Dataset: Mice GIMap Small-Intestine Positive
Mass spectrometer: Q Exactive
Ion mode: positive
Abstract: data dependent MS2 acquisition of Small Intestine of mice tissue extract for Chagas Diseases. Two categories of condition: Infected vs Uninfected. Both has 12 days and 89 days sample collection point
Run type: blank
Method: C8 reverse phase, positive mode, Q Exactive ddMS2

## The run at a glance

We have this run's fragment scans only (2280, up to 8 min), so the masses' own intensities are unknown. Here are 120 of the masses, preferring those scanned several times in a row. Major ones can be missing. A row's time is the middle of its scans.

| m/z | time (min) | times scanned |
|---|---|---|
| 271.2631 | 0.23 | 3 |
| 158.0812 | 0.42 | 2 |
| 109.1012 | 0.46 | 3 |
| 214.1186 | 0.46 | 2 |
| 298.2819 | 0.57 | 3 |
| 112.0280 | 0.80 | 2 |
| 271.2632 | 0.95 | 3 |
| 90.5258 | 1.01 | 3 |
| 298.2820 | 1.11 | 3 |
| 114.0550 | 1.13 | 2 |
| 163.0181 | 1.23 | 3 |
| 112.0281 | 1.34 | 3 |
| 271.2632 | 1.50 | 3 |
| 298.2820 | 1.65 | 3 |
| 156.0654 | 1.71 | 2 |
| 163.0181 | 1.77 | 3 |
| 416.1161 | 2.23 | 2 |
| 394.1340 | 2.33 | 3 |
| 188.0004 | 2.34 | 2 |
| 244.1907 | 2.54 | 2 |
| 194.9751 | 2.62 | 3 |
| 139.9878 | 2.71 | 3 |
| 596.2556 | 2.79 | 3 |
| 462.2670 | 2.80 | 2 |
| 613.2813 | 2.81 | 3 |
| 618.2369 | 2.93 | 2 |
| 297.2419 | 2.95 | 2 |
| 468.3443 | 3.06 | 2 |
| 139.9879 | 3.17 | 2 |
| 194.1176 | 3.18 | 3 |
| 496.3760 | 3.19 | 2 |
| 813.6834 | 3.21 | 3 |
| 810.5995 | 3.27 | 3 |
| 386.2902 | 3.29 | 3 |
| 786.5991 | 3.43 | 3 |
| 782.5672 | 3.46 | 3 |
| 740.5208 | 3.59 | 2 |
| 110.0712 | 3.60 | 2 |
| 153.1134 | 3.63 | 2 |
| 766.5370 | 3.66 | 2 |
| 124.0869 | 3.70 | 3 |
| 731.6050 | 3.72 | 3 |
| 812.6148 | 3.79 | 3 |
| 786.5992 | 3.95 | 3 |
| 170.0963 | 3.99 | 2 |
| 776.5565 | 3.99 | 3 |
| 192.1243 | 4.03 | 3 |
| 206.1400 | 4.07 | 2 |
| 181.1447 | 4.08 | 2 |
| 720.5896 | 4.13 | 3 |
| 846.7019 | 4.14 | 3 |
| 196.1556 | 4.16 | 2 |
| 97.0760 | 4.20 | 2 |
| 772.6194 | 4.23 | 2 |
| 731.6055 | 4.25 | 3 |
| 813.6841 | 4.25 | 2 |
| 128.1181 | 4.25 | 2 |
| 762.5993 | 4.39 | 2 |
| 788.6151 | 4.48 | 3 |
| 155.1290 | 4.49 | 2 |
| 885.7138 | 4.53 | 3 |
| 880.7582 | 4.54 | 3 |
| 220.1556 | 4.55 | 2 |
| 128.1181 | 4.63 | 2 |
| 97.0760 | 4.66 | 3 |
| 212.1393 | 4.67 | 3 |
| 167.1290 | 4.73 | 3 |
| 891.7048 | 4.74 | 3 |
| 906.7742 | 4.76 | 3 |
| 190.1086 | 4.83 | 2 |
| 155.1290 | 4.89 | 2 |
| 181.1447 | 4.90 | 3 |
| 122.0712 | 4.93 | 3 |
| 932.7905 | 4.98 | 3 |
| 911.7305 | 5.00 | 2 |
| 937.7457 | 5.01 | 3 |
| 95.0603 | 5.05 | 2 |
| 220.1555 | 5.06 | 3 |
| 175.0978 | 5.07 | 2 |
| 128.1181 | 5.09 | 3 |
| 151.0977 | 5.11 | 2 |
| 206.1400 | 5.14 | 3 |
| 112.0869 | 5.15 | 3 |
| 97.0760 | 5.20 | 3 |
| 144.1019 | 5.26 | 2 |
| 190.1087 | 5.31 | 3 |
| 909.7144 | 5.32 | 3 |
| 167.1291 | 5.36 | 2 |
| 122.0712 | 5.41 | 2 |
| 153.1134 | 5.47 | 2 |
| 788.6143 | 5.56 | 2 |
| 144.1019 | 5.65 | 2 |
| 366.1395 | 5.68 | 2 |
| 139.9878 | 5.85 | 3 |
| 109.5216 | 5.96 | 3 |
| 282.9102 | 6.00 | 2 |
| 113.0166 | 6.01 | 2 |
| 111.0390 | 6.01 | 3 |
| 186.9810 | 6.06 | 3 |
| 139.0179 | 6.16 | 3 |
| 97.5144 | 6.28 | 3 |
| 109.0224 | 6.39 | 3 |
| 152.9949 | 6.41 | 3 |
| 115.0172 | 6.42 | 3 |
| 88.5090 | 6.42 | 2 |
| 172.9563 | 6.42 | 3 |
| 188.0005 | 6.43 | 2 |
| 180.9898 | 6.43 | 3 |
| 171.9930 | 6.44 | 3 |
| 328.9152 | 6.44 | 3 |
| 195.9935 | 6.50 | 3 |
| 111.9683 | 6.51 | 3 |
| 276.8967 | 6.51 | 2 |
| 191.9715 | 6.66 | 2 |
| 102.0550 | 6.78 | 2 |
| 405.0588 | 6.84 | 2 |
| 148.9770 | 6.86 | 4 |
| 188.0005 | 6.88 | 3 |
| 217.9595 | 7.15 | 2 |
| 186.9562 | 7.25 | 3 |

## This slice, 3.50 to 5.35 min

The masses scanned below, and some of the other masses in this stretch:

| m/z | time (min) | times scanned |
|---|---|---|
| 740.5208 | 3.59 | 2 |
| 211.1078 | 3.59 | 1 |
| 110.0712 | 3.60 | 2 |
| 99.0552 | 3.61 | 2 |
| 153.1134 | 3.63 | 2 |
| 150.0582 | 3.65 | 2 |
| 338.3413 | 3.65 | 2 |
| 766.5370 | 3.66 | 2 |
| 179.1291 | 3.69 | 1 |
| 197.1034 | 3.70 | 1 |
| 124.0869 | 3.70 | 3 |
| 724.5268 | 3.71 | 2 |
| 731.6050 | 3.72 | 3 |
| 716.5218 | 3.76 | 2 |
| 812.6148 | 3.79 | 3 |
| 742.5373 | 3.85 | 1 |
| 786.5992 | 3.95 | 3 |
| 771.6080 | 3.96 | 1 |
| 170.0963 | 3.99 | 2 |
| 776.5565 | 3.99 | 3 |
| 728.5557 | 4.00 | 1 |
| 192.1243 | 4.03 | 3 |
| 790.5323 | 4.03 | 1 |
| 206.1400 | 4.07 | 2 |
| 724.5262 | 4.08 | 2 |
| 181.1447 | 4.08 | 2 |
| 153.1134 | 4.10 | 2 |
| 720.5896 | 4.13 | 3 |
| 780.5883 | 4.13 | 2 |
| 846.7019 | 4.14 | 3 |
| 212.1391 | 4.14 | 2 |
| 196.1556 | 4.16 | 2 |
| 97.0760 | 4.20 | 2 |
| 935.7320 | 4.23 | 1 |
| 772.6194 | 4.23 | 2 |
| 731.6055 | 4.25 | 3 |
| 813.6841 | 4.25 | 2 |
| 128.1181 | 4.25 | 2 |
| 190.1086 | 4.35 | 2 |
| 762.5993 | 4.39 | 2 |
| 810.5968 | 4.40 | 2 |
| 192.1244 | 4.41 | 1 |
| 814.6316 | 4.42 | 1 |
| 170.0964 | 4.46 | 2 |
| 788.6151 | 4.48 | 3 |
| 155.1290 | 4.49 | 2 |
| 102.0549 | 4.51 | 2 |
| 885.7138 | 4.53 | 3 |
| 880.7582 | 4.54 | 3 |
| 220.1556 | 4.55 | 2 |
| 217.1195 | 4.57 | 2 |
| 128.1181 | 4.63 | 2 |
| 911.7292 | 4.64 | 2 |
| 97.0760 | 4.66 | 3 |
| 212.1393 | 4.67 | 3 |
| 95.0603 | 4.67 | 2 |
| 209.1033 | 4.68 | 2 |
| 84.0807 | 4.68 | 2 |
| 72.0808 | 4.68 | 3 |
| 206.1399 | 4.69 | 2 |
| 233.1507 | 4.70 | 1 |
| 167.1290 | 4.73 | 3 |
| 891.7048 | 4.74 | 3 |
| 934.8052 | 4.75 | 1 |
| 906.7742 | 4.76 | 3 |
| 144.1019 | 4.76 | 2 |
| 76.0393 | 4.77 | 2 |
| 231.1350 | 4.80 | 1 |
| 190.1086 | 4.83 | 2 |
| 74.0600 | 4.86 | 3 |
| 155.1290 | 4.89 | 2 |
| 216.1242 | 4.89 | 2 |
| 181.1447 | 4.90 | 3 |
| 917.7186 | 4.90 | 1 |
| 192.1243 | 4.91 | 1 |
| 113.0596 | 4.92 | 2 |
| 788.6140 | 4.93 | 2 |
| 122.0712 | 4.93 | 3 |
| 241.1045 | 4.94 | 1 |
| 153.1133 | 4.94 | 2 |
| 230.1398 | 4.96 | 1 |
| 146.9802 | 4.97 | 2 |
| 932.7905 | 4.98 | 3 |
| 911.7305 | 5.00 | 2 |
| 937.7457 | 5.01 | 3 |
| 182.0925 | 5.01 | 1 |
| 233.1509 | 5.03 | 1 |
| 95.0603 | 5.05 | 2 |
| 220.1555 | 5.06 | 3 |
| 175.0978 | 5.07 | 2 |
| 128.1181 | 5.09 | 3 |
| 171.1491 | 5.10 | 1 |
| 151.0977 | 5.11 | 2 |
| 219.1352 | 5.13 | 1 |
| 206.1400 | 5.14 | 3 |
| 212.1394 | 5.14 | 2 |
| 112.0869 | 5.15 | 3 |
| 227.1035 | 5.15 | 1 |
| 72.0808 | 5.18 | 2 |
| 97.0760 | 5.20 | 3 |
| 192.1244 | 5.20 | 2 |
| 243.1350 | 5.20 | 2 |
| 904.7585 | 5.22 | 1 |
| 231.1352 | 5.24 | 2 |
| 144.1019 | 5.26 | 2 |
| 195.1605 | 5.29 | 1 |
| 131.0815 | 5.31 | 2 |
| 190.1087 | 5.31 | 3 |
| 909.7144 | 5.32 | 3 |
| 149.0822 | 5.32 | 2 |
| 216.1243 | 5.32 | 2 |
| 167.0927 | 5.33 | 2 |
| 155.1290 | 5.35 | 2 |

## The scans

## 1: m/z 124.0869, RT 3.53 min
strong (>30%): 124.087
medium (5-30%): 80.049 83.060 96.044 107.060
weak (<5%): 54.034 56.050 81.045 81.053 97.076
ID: The ion is C6H10N3+. Estimated probability 1.00.
Annotated peaks: 124.087 = precursor | 107.060 = C6H7N2+ | 97.076 = C5H9N2+ | 83.060 = C4H7N2+ | 81.045 = C4H5N2+ | 80.049 = C5H6N+ | 56.050 = C3H6N+ | 54.034 = C3H4N+

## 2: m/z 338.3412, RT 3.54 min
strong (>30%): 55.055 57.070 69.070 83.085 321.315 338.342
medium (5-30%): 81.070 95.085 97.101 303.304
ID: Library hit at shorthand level: FA 22:1 amide | C22H43NO | [M+H]+. Class: fatty acid amide.
Annotated peaks: 338.342 = precursor | 321.315 = C22H41O+ | 303.304 = C22H39+ | 97.101 = C7H13+ | 95.085 = C7H11+ | 83.085 = C6H11+ | 81.070 = C6H9+ | 69.070 = C5H9+ | 57.070 = C4H9+ | 55.055 = C4H7+

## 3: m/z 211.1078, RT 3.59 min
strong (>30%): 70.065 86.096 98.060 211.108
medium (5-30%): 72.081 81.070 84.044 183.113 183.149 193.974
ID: Ion formula probably C10H15N2O3+. Estimated probability 0.69.
Annotated peaks: 211.108 = precursor | 183.113 = C9H15N2O2+ | 98.060 = C5H8NO+ | 86.096 = C5H12N+ | 84.044 = C4H6NO+ | 81.070 = C6H9+ | 72.081 = C4H10N+ | 70.065 = C4H8N+

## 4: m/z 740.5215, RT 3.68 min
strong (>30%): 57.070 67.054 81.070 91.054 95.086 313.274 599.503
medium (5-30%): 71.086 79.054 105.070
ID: PE 36:4, C41H74NO8P, [M+H]+; phosphatidylethanolamine by its class-specific fragments. Only the total of carbons and double bonds is known.
Annotated peaks: 599.503 = C39H67O4+ | 313.274 = C19H37O3+ | 105.070 = C8H9+ | 95.086 = C7H11+ | 91.054 = C7H7+ | 81.070 = C6H9+ | 79.054 = C6H7+ | 71.086 = C5H11+ | 67.054 = C5H7+ | 57.070 = C4H9+

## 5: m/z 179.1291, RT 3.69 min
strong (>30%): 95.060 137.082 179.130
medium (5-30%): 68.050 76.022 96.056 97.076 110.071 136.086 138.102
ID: The ion is C9H15N4+. Estimated probability 1.00.
Annotated peaks: 179.130 = precursor | 138.102 = C7H12N3+ | 137.082 = C6H9N4+ | 136.086 = C7H10N3+ | 110.071 = C5H8N3+ | 97.076 = C5H9N2+ | 96.056 = C4H6N3+ | 95.060 = C5H7N2+ | 68.050 = C4H6N+

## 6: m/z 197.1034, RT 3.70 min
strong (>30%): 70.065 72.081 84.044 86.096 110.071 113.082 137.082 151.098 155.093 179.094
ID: Ion formula probably C8H13N4O2+. This scan alone may not settle the call. Estimated probability 0.72.
Annotated peaks: 155.093 = C6H11N4O+ | 151.098 = C7H11N4+ | 137.082 = C6H9N4+ | 113.082 = C4H9N4+ | 110.071 = C5H8N3+ | 86.096 = C5H12N+ | 84.044 = C4H6NO+ | 72.081 = C4H10N+ | 70.065 = C4H8N+

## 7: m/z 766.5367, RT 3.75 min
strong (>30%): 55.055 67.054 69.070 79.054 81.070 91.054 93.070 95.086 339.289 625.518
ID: The ion is C43H77NO8P+. Estimated probability 0.99. Class: Glycerophospholipids.
Annotated peaks: 625.518 = C41H69O4+ | 339.289 = C21H39O3+ | 95.086 = C7H11+ | 93.070 = C7H9+ | 91.054 = C7H7+ | 81.070 = C6H9+ | 79.054 = C6H7+ | 69.070 = C5H9+ | 67.054 = C5H7+ | 55.055 = C4H7+

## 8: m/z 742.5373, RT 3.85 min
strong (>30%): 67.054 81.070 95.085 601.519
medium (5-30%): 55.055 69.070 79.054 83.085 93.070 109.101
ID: The ion is C41H77NO8P+. Estimated probability 1.00. Class: Glycerophospholipids.
Annotated peaks: 601.519 = C39H69O4+ | 109.101 = C8H13+ | 95.085 = C7H11+ | 93.070 = C7H9+ | 83.085 = C6H11+ | 81.070 = C6H9+ | 79.054 = C6H7+ | 69.070 = C5H9+ | 67.054 = C5H7+ | 55.055 = C4H7+

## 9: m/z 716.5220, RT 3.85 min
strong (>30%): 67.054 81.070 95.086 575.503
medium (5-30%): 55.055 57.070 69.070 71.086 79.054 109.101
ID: phosphatidylethanolamine; PE 34:2; C39H74NO8P; [M+H]+. Only the total of carbons and double bonds is known.
Annotated peaks: 575.503 = C37H67O4+ | 109.101 = C8H13+ | 95.086 = C7H11+ | 81.070 = C6H9+ | 79.054 = C6H7+ | 71.086 = C5H11+ | 69.070 = C5H9+ | 67.054 = C5H7+ | 57.070 = C4H9+ | 55.055 = C4H7+

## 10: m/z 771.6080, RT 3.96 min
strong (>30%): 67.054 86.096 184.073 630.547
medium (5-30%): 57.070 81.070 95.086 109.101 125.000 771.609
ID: By mass alone: 109.101 C8H13+, 95.086 C7H11+, 86.096 C5H12N+, 81.070 C6H9+, 67.054 C5H7+, 57.070 C4H9+. No formula scored well. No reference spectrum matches.

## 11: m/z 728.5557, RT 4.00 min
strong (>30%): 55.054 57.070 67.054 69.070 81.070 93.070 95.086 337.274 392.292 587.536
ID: Ion C41H79NO7P+, likely [M+H]+ of C41H78NO7P; structure open. Estimated probability 0.95. Class: Glycerophospholipids.
Annotated peaks: 392.292 = C20H43NO4P+ | 337.274 = C21H37O3+ | 95.086 = C7H11+ | 93.070 = C7H9+ | 81.070 = C6H9+ | 69.070 = C5H9+ | 67.054 = C5H7+ | 57.070 = C4H9+ | 55.054 = C4H7+

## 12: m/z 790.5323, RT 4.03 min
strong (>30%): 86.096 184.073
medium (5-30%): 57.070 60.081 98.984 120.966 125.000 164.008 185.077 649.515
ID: Ion formula probably C43H78NNaO8P+. Estimated probability 0.58.
Annotated peaks: 649.515 = C41H70NaO4+ | 164.008 = C2H8NNaO4P+ | 86.096 = C5H12N+ | 60.081 = C3H10N+ | 57.070 = C4H9+

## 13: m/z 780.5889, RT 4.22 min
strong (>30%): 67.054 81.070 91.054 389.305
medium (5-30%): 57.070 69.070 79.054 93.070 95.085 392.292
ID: The ion is C45H83NO7P+. Estimated probability 1.00. Class: Glycerophospholipids.
Annotated peaks: 392.292 = C20H43NO4P+ | 389.305 = C25H41O3+ | 95.085 = C7H11+ | 93.070 = C7H9+ | 91.054 = C7H7+ | 81.070 = C6H9+ | 79.054 = C6H7+ | 69.070 = C5H9+ | 67.054 = C5H7+ | 57.070 = C4H9+

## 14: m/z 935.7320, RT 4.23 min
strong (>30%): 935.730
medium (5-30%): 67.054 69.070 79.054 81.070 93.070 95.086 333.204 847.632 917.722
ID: Precursor loses H2O to 917.722. By mass alone: 95.086 C7H11+, 93.070 C7H9+, 81.070 C6H9+, 79.054 C6H7+, 69.070 C5H9+, 67.054 C5H7+. No formula scored well. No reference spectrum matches.

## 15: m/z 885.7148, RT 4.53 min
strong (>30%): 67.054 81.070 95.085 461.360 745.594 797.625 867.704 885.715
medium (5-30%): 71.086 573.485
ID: Precursor loses H2O to 867.704. By mass alone: 95.085 C7H11+, 81.070 C6H9+, 71.086 C5H11+, 67.054 C5H7+. No formula scored well. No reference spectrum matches.

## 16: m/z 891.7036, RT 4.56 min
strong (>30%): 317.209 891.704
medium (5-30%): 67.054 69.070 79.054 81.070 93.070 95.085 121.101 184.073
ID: By mass alone: 121.101 C9H13+, 95.085 C7H11+, 93.070 C7H9+, 81.070 C6H9+, 79.054 C6H7+, 69.070 C5H9+, 67.054 C5H7+. No formula scored well. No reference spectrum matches.

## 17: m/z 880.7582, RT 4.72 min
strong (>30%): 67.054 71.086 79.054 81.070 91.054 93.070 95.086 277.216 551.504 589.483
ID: Ion formula probably C53H102NO8+. The call may need more than this one scan. Estimated probability 0.53.
Annotated peaks: 551.504 = C35H67O4+ | 277.216 = C18H29O2+ | 95.086 = C7H11+ | 93.070 = C7H9+ | 91.054 = C7H7+ | 81.070 = C6H9+ | 79.054 = C6H7+ | 71.086 = C5H11+ | 67.054 = C5H7+

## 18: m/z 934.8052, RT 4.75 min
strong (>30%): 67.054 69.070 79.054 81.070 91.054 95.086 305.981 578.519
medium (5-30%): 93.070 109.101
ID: By mass alone: 109.101 C8H13+, 95.086 C7H11+, 93.070 C7H9+, 91.054 C7H7+, 81.070 C6H9+, 79.054 C6H7+, 69.070 C5H9+, 67.054 C5H7+. Commonly read as 91.054 (benzyl or tropylium), though other structures fit. No formula scored well. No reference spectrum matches.

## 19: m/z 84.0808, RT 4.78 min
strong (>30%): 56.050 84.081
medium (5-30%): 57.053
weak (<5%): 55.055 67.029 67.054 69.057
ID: Ion C5H10N+, likely [M+H]+ of C5H9N; structure open. Estimated probability 0.75.
Annotated peaks: 84.081 = precursor | 67.054 = C5H7+ | 56.050 = C3H6N+ | 55.055 = C4H7+

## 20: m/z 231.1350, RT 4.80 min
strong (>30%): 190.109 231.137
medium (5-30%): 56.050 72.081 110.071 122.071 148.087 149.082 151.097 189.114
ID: Ion formula probably C11H15N6+. This ion alone may not settle the call. Estimated probability 0.89.
Annotated peaks: 231.137 = precursor | 190.109 = C9H12N5+ | 189.114 = C10H13N4+ | 151.097 = C7H11N4+ | 149.082 = C7H9N4+ | 148.087 = C8H10N3+ | 122.071 = C6H8N3+ | 110.071 = C5H8N3+ | 72.081 = C4H10N+ | 56.050 = C3H6N+

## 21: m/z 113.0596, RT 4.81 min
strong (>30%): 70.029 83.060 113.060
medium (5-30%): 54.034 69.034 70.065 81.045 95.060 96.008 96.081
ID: By mass alone: 83.060 C4H7N2+, 81.045 C4H5N2+, 70.029 C3H4NO+, 69.034 C4H5O+, 54.034 C3H4N+. No formula scored well. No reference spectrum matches.

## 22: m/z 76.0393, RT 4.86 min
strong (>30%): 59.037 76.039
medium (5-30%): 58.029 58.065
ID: Ion C2H6NO2+, likely [M+H]+ of C2H5NO2; structure open. Estimated probability 0.99.
Annotated peaks: 76.039 = precursor | 58.029 = C2H4NO+
Chance of each structure for C2H5NO2 [M+H]+: aci-nitroethane, CC=[N+]([O-])O (0.22) | Acetohydroxamic acid, CC(=O)NO (0.11) | N-hydroxy-N-methylformamide, CN(O)C=O (0.04) | N-methoxymethanimine oxide, C=[N+]([O-])OC (0.03) | not listed (0.60)

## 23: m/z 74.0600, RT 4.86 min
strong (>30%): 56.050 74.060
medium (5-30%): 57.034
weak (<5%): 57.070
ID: Tentatively Aminoacetone, CC(=O)CN (C3H7NO, [M+H]+). Estimated probability 0.52.
Annotated peaks: 74.060 = precursor | 57.034 = C3H5O+ | 56.050 = C3H6N+
Chance of each structure for C3H7NO [M+H]+: Aminoacetone, CC(=O)CN (0.52) | not listed (0.48)

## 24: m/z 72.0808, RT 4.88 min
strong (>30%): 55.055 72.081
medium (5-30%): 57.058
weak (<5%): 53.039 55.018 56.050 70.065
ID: Ion C4H10N+, likely [M+H]+ of C4H9N; structure open. Estimated probability 0.91.
Annotated peaks: 72.081 = precursor | 56.050 = C3H6N+ | 55.055 = C4H7+
Chance of each structure: Pyrrolidine, C1CCNC1 as [M+H]+ (0.24) | 1-amino-2-methylpropan-2-ol, CC(C)(O)CN as [M+H-H2O]+ (0.05) | not listed (0.71)

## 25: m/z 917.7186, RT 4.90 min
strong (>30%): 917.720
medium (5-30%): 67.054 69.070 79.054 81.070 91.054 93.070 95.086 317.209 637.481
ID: Ion formula probably C57H98NaO7+.
Annotated peaks: 917.720 = precursor | 317.209 = C18H30NaO3+ | 95.086 = C7H11+ | 93.070 = C7H9+ | 91.054 = C7H7+ | 81.070 = C6H9+ | 79.054 = C6H7+ | 69.070 = C5H9+ | 67.054 = C5H7+

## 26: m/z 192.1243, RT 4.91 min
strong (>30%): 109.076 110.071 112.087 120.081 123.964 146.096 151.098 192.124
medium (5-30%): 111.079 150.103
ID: Ion formula probably C9H14N5+. Estimated probability 0.78.
Annotated peaks: 192.124 = precursor | 151.098 = C7H11N4+ | 150.103 = C8H12N3+ | 112.087 = C5H10N3+ | 110.071 = C5H8N3+ | 109.076 = C6H9N2+

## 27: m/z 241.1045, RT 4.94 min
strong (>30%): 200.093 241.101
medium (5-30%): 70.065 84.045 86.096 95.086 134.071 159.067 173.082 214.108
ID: By mass alone: 173.082 C9H9N4+, 159.067 C8H7N4+, 134.071 C7H8N3+, 95.086 C7H11+, 86.096 C5H12N+, 84.045 C4H6NO+, 70.065 C4H8N+. Commonly read as 86.096 (leucine or isoleucine immonium), 84.045 (glutamate or glutamine fragment), 70.065 (proline immonium), though other structures fit. No formula scored well. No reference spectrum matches.

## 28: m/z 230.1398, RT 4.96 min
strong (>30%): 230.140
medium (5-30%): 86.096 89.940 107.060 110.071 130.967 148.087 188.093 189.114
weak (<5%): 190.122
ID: Ion formula probably C12H16N5+. Estimated probability 0.75.
Annotated peaks: 230.140 = precursor | 190.122 = C10H14N4+• | 189.114 = C10H13N4+ | 188.093 = C9H10N5+ | 148.087 = C8H10N3+ | 110.071 = C5H8N3+ | 107.060 = C6H7N2+ | 86.096 = C5H12N+

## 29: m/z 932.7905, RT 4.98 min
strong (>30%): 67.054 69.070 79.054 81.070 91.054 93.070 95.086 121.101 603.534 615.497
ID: Ion formula probably C57H106NO8+.
Annotated peaks: 615.497 = C39H67O5+ | 603.534 = C39H71O4+ | 121.101 = C9H13+ | 95.086 = C7H11+ | 93.070 = C7H9+ | 91.054 = C7H7+ | 81.070 = C6H9+ | 79.054 = C6H7+ | 69.070 = C5H9+ | 67.054 = C5H7+

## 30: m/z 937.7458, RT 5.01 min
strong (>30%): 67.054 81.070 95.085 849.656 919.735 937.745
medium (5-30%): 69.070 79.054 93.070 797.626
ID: Ion formula probably C57H102NaO8+. Estimated probability 0.68.
Annotated peaks: 937.745 = precursor | 919.735 = C57H100NaO7+ | 849.656 = C52H90NaO7+ | 797.626 = C48H86NaO7+ | 95.085 = C7H11+ | 93.070 = C7H9+ | 81.070 = C6H9+ | 79.054 = C6H7+ | 69.070 = C5H9+ | 67.054 = C5H7+

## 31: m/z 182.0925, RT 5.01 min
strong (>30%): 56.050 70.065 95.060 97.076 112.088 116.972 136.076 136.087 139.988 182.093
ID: Ion formula probably C8H12N3O2+. Estimated probability 0.72.
Annotated peaks: 182.093 = precursor | 136.087 = C7H10N3+ | 112.088 = C5H10N3+ | 97.076 = C5H9N2+ | 95.060 = C5H7N2+ | 70.065 = C4H8N+ | 56.050 = C3H6N+
Chance of each structure for C8H11N3O2 [M+H]+: CC(=O)C(=O)NCCc1cnc[nH]1 (in silico) (0.13) | 2-(ethenylamino)-3-(1H-imidazol-5-yl)propanoic acid, C=CNC(Cc1cnc[nH]1)C(=O)O (0.03) | not listed (0.84)

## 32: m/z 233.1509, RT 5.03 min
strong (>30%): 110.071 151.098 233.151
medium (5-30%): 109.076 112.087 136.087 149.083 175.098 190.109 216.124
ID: The ion is C11H17N6+. This scan alone may not settle the call. Estimated probability 0.91.
Annotated peaks: 233.151 = precursor | 216.124 = C11H14N5+ | 190.109 = C9H12N5+ | 175.098 = C9H11N4+ | 151.098 = C7H11N4+ | 149.083 = C7H9N4+ | 136.087 = C7H10N3+ | 112.087 = C5H10N3+ | 110.071 = C5H8N3+ | 109.076 = C6H9N2+

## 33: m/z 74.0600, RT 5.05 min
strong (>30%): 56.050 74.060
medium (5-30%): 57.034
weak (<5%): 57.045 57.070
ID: Ion C3H8NO+, likely [M+H]+ of C3H7NO; structure open. Estimated probability 0.95.
Annotated peaks: 74.060 = precursor | 57.034 = C3H5O+ | 56.050 = C3H6N+
Chance of each structure for C3H7NO [M+H]+: Aminoacetone, CC(=O)CN (0.42) | Acetone oxime, CC(C)=NO (0.06) | N-Methylacetamide, CNC(C)=O (0.03) | 3-Aminopropanal, NCCC=O (0.03) | not listed (0.46)

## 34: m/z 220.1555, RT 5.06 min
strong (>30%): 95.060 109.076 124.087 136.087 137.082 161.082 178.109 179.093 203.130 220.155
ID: Ion formula probably C11H18N5+. Estimated probability 0.52.
Annotated peaks: 220.155 = precursor | 203.130 = C11H15N4+ | 178.109 = C8H12N5+ | 161.082 = C8H9N4+ | 137.082 = C6H9N4+ | 136.087 = C7H10N3+ | 124.087 = C6H10N3+ | 109.076 = C6H9N2+ | 95.060 = C5H7N2+

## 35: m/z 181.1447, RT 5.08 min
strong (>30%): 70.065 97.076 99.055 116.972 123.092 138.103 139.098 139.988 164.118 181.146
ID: The ion is C9H17N4+. Estimated probability 0.95.
Annotated peaks: 181.146 = precursor | 164.118 = C9H14N3+ | 139.098 = C6H11N4+ | 138.103 = C7H12N3+ | 123.092 = C7H11N2+ | 97.076 = C5H9N2+ | 70.065 = C4H8N+

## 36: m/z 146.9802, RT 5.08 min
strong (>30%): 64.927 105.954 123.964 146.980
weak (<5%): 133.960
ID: Probably not a sample metabolite as such: magnesium adduct ion, MgC2H4N2O2Cl+. Estimated probability 0.69.

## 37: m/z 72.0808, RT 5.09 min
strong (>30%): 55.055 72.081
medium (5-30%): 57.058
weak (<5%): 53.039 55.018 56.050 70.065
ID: Ion C4H10N+, likely [M+H]+ of C4H9N; structure open. Estimated probability 0.91.
Annotated peaks: 72.081 = precursor | 56.050 = C3H6N+ | 55.055 = C4H7+
Chance of each structure: Pyrrolidine, C1CCNC1 as [M+H]+ (0.24) | 1-amino-2-methylpropan-2-ol, CC(C)(O)CN as [M+H-H2O]+ (0.05) | not listed (0.71)

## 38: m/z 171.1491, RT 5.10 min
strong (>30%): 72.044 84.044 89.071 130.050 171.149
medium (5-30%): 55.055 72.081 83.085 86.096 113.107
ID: Ion formula probably C9H19N2O+. Estimated probability 0.57.
Annotated peaks: 171.149 = precursor | 113.107 = C6H13N2+ | 89.071 = C3H9N2O+ | 86.096 = C5H12N+ | 84.044 = C4H6NO+ | 83.085 = C6H11+ | 72.081 = C4H10N+ | 72.044 = C3H6NO+ | 55.055 = C4H7+

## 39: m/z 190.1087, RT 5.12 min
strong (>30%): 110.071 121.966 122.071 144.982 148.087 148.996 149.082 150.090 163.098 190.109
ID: The ion is C9H12N5+. This scan alone may not settle the call. Estimated probability 0.97.
Annotated peaks: 190.109 = precursor | 163.098 = C8H11N4+ | 150.090 = C7H10N4+• | 149.082 = C7H9N4+ | 148.087 = C8H10N3+ | 122.071 = C6H8N3+ | 110.071 = C5H8N3+

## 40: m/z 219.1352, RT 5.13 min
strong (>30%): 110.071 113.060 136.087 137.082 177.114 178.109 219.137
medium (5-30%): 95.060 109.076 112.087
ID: Ion formula probably C10H15N6+. Estimated probability 0.57.
Annotated peaks: 219.137 = precursor | 178.109 = C8H12N5+ | 137.082 = C6H9N4+ | 136.087 = C7H10N3+ | 112.087 = C5H10N3+ | 110.071 = C5H8N3+ | 109.076 = C6H9N2+ | 95.060 = C5H7N2+

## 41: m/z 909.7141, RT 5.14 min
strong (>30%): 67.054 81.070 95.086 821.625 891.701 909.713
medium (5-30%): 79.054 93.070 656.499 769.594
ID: Ion formula probably C55H98NaO8+.
Annotated peaks: 909.713 = precursor | 891.701 = C55H96NaO7+ | 821.625 = C50H86NaO7+ | 769.594 = C46H82NaO7+ | 95.086 = C7H11+ | 93.070 = C7H9+ | 81.070 = C6H9+ | 79.054 = C6H7+ | 67.054 = C5H7+

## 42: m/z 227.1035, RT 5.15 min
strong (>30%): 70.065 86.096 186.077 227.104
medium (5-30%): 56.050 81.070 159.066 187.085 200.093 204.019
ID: Ion formula probably C10H15N2O4+. This scan alone may not settle the call.

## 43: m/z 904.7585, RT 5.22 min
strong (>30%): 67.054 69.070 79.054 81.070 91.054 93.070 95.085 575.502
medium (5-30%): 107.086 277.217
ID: Ion formula probably C55H102NO8+.
Annotated peaks: 575.502 = C37H67O4+ | 277.217 = C18H29O2+ | 107.086 = C8H11+ | 95.085 = C7H11+ | 93.070 = C7H9+ | 91.054 = C7H7+ | 81.070 = C6H9+ | 79.054 = C6H7+ | 69.070 = C5H9+ | 67.054 = C5H7+

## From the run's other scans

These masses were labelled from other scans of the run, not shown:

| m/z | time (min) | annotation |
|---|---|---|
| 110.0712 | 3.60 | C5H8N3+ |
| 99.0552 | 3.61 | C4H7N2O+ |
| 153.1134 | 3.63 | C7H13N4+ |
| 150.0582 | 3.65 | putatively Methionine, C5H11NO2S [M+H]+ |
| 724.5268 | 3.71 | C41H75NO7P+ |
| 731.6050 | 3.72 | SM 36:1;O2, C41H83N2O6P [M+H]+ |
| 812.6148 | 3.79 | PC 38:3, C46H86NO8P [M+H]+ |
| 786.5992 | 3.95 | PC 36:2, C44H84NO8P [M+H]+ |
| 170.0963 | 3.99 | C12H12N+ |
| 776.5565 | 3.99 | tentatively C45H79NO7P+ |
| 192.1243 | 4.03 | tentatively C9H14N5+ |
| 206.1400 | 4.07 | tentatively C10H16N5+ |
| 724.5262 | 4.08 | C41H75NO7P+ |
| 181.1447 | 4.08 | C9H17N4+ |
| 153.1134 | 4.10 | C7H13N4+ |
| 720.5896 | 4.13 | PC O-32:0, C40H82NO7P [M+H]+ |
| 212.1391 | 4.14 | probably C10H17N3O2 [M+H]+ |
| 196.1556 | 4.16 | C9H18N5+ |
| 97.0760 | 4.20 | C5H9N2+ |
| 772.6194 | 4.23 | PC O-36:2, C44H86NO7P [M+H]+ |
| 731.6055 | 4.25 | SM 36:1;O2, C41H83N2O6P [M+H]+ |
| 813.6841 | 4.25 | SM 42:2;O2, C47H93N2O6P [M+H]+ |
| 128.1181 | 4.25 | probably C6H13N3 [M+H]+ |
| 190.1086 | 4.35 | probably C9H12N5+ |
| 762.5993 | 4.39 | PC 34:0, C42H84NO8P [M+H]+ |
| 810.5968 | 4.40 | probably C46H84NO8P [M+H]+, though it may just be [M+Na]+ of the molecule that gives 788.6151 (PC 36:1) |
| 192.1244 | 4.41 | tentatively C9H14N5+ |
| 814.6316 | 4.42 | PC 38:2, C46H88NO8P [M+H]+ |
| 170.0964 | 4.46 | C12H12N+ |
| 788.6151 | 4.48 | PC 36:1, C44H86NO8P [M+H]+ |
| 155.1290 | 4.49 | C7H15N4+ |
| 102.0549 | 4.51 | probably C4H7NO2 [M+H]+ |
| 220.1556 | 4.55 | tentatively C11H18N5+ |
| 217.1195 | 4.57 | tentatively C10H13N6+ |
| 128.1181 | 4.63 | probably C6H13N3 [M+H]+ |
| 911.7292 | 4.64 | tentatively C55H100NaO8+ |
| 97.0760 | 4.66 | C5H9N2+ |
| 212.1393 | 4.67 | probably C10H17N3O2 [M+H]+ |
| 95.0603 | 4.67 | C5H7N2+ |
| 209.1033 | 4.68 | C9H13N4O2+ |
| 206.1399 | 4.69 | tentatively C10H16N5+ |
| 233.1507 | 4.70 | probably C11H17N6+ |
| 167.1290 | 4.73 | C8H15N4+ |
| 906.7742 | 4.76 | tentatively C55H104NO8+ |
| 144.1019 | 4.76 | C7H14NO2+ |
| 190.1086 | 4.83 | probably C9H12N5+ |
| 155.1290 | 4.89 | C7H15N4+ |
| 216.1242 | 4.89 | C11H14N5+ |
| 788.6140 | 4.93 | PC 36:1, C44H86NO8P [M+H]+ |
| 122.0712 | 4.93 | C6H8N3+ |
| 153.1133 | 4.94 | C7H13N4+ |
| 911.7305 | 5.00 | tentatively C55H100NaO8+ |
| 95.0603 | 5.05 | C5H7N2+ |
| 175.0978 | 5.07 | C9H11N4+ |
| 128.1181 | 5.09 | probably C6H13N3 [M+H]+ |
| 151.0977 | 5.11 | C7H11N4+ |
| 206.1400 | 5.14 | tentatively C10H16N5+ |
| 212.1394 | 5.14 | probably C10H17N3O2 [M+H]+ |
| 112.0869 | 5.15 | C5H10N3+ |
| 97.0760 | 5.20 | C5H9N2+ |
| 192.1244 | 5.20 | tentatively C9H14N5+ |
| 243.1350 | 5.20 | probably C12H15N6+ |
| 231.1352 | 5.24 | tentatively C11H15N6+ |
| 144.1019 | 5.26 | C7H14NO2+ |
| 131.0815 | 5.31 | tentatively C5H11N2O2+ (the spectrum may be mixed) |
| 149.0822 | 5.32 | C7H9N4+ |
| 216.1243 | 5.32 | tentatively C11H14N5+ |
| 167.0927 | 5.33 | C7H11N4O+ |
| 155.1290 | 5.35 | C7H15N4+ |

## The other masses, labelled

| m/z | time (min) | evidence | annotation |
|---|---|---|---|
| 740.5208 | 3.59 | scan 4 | PE 36:4, C41H74NO8P [M+H]+ |
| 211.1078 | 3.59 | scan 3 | tentatively C10H15N2O3+ |
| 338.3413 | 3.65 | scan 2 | putatively FA 22:1 amide, C22H43NO [M+H]+, usually a lab contaminant |
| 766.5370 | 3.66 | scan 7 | C43H77NO8P+ |
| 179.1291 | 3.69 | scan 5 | C9H15N4+ |
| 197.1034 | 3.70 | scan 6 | tentatively C8H13N4O2+ |
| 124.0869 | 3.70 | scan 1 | C6H10N3+ |
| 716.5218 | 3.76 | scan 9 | PE 34:2, C39H74NO8P [M+H]+ |
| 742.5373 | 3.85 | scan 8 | C41H77NO8P+ |
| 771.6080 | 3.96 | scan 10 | unknown |
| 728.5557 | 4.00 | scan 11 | probably C41H78NO7P [M+H]+ |
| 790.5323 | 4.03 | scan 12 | tentatively C43H78NNaO8P+ |
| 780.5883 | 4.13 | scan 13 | C45H83NO7P+ |
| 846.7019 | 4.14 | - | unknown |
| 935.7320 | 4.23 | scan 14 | unknown |
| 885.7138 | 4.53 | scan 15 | unknown |
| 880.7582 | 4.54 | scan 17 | tentatively C53H102NO8+ |
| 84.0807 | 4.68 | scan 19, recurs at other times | probably C5H9N [M+H]+ (perhaps background, or a peak's tail) |
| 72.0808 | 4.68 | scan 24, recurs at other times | probably C4H9N [M+H]+ (perhaps background, or a peak's tail) |
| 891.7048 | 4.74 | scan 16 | unknown |
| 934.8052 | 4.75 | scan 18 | unknown |
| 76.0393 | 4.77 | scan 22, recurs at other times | probably C2H5NO2 [M+H]+ (perhaps background, or a peak's tail) |
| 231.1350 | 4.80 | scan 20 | tentatively C11H15N6+ |
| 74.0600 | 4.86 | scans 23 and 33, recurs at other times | tentatively Aminoacetone, C3H7NO [M+H]+ (perhaps background, or a peak's tail) |
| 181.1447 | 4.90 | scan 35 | C9H17N4+ |
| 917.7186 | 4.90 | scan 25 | tentatively C57H98NaO7+ |
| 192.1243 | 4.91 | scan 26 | tentatively C9H14N5+ |
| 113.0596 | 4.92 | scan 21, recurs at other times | unknown (perhaps background, or a peak's tail) |
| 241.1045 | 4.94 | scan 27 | unknown |
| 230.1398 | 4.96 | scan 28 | tentatively C12H16N5+ |
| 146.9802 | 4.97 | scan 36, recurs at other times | probably a magnesium adduct ion (perhaps background, or a peak's tail) |
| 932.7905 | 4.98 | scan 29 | tentatively C57H106NO8+ |
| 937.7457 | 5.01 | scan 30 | tentatively C57H102NaO8+ |
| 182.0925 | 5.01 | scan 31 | tentatively C8H12N3O2+ |
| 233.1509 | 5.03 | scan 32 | probably C11H17N6+ |
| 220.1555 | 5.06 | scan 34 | tentatively C11H18N5+ |
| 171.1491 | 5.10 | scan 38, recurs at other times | tentatively C9H19N2O+ (perhaps background, or a peak's tail) |
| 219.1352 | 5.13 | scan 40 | tentatively C10H15N6+ |
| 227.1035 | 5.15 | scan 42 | tentatively C10H15N2O4+ |
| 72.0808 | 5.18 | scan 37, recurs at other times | probably C4H9N [M+H]+ (perhaps background, or a peak's tail) |
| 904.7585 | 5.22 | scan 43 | tentatively C55H102NO8+ |
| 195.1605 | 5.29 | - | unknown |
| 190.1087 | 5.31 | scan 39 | probably C9H12N5+ |
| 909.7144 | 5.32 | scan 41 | tentatively C55H98NaO8+ |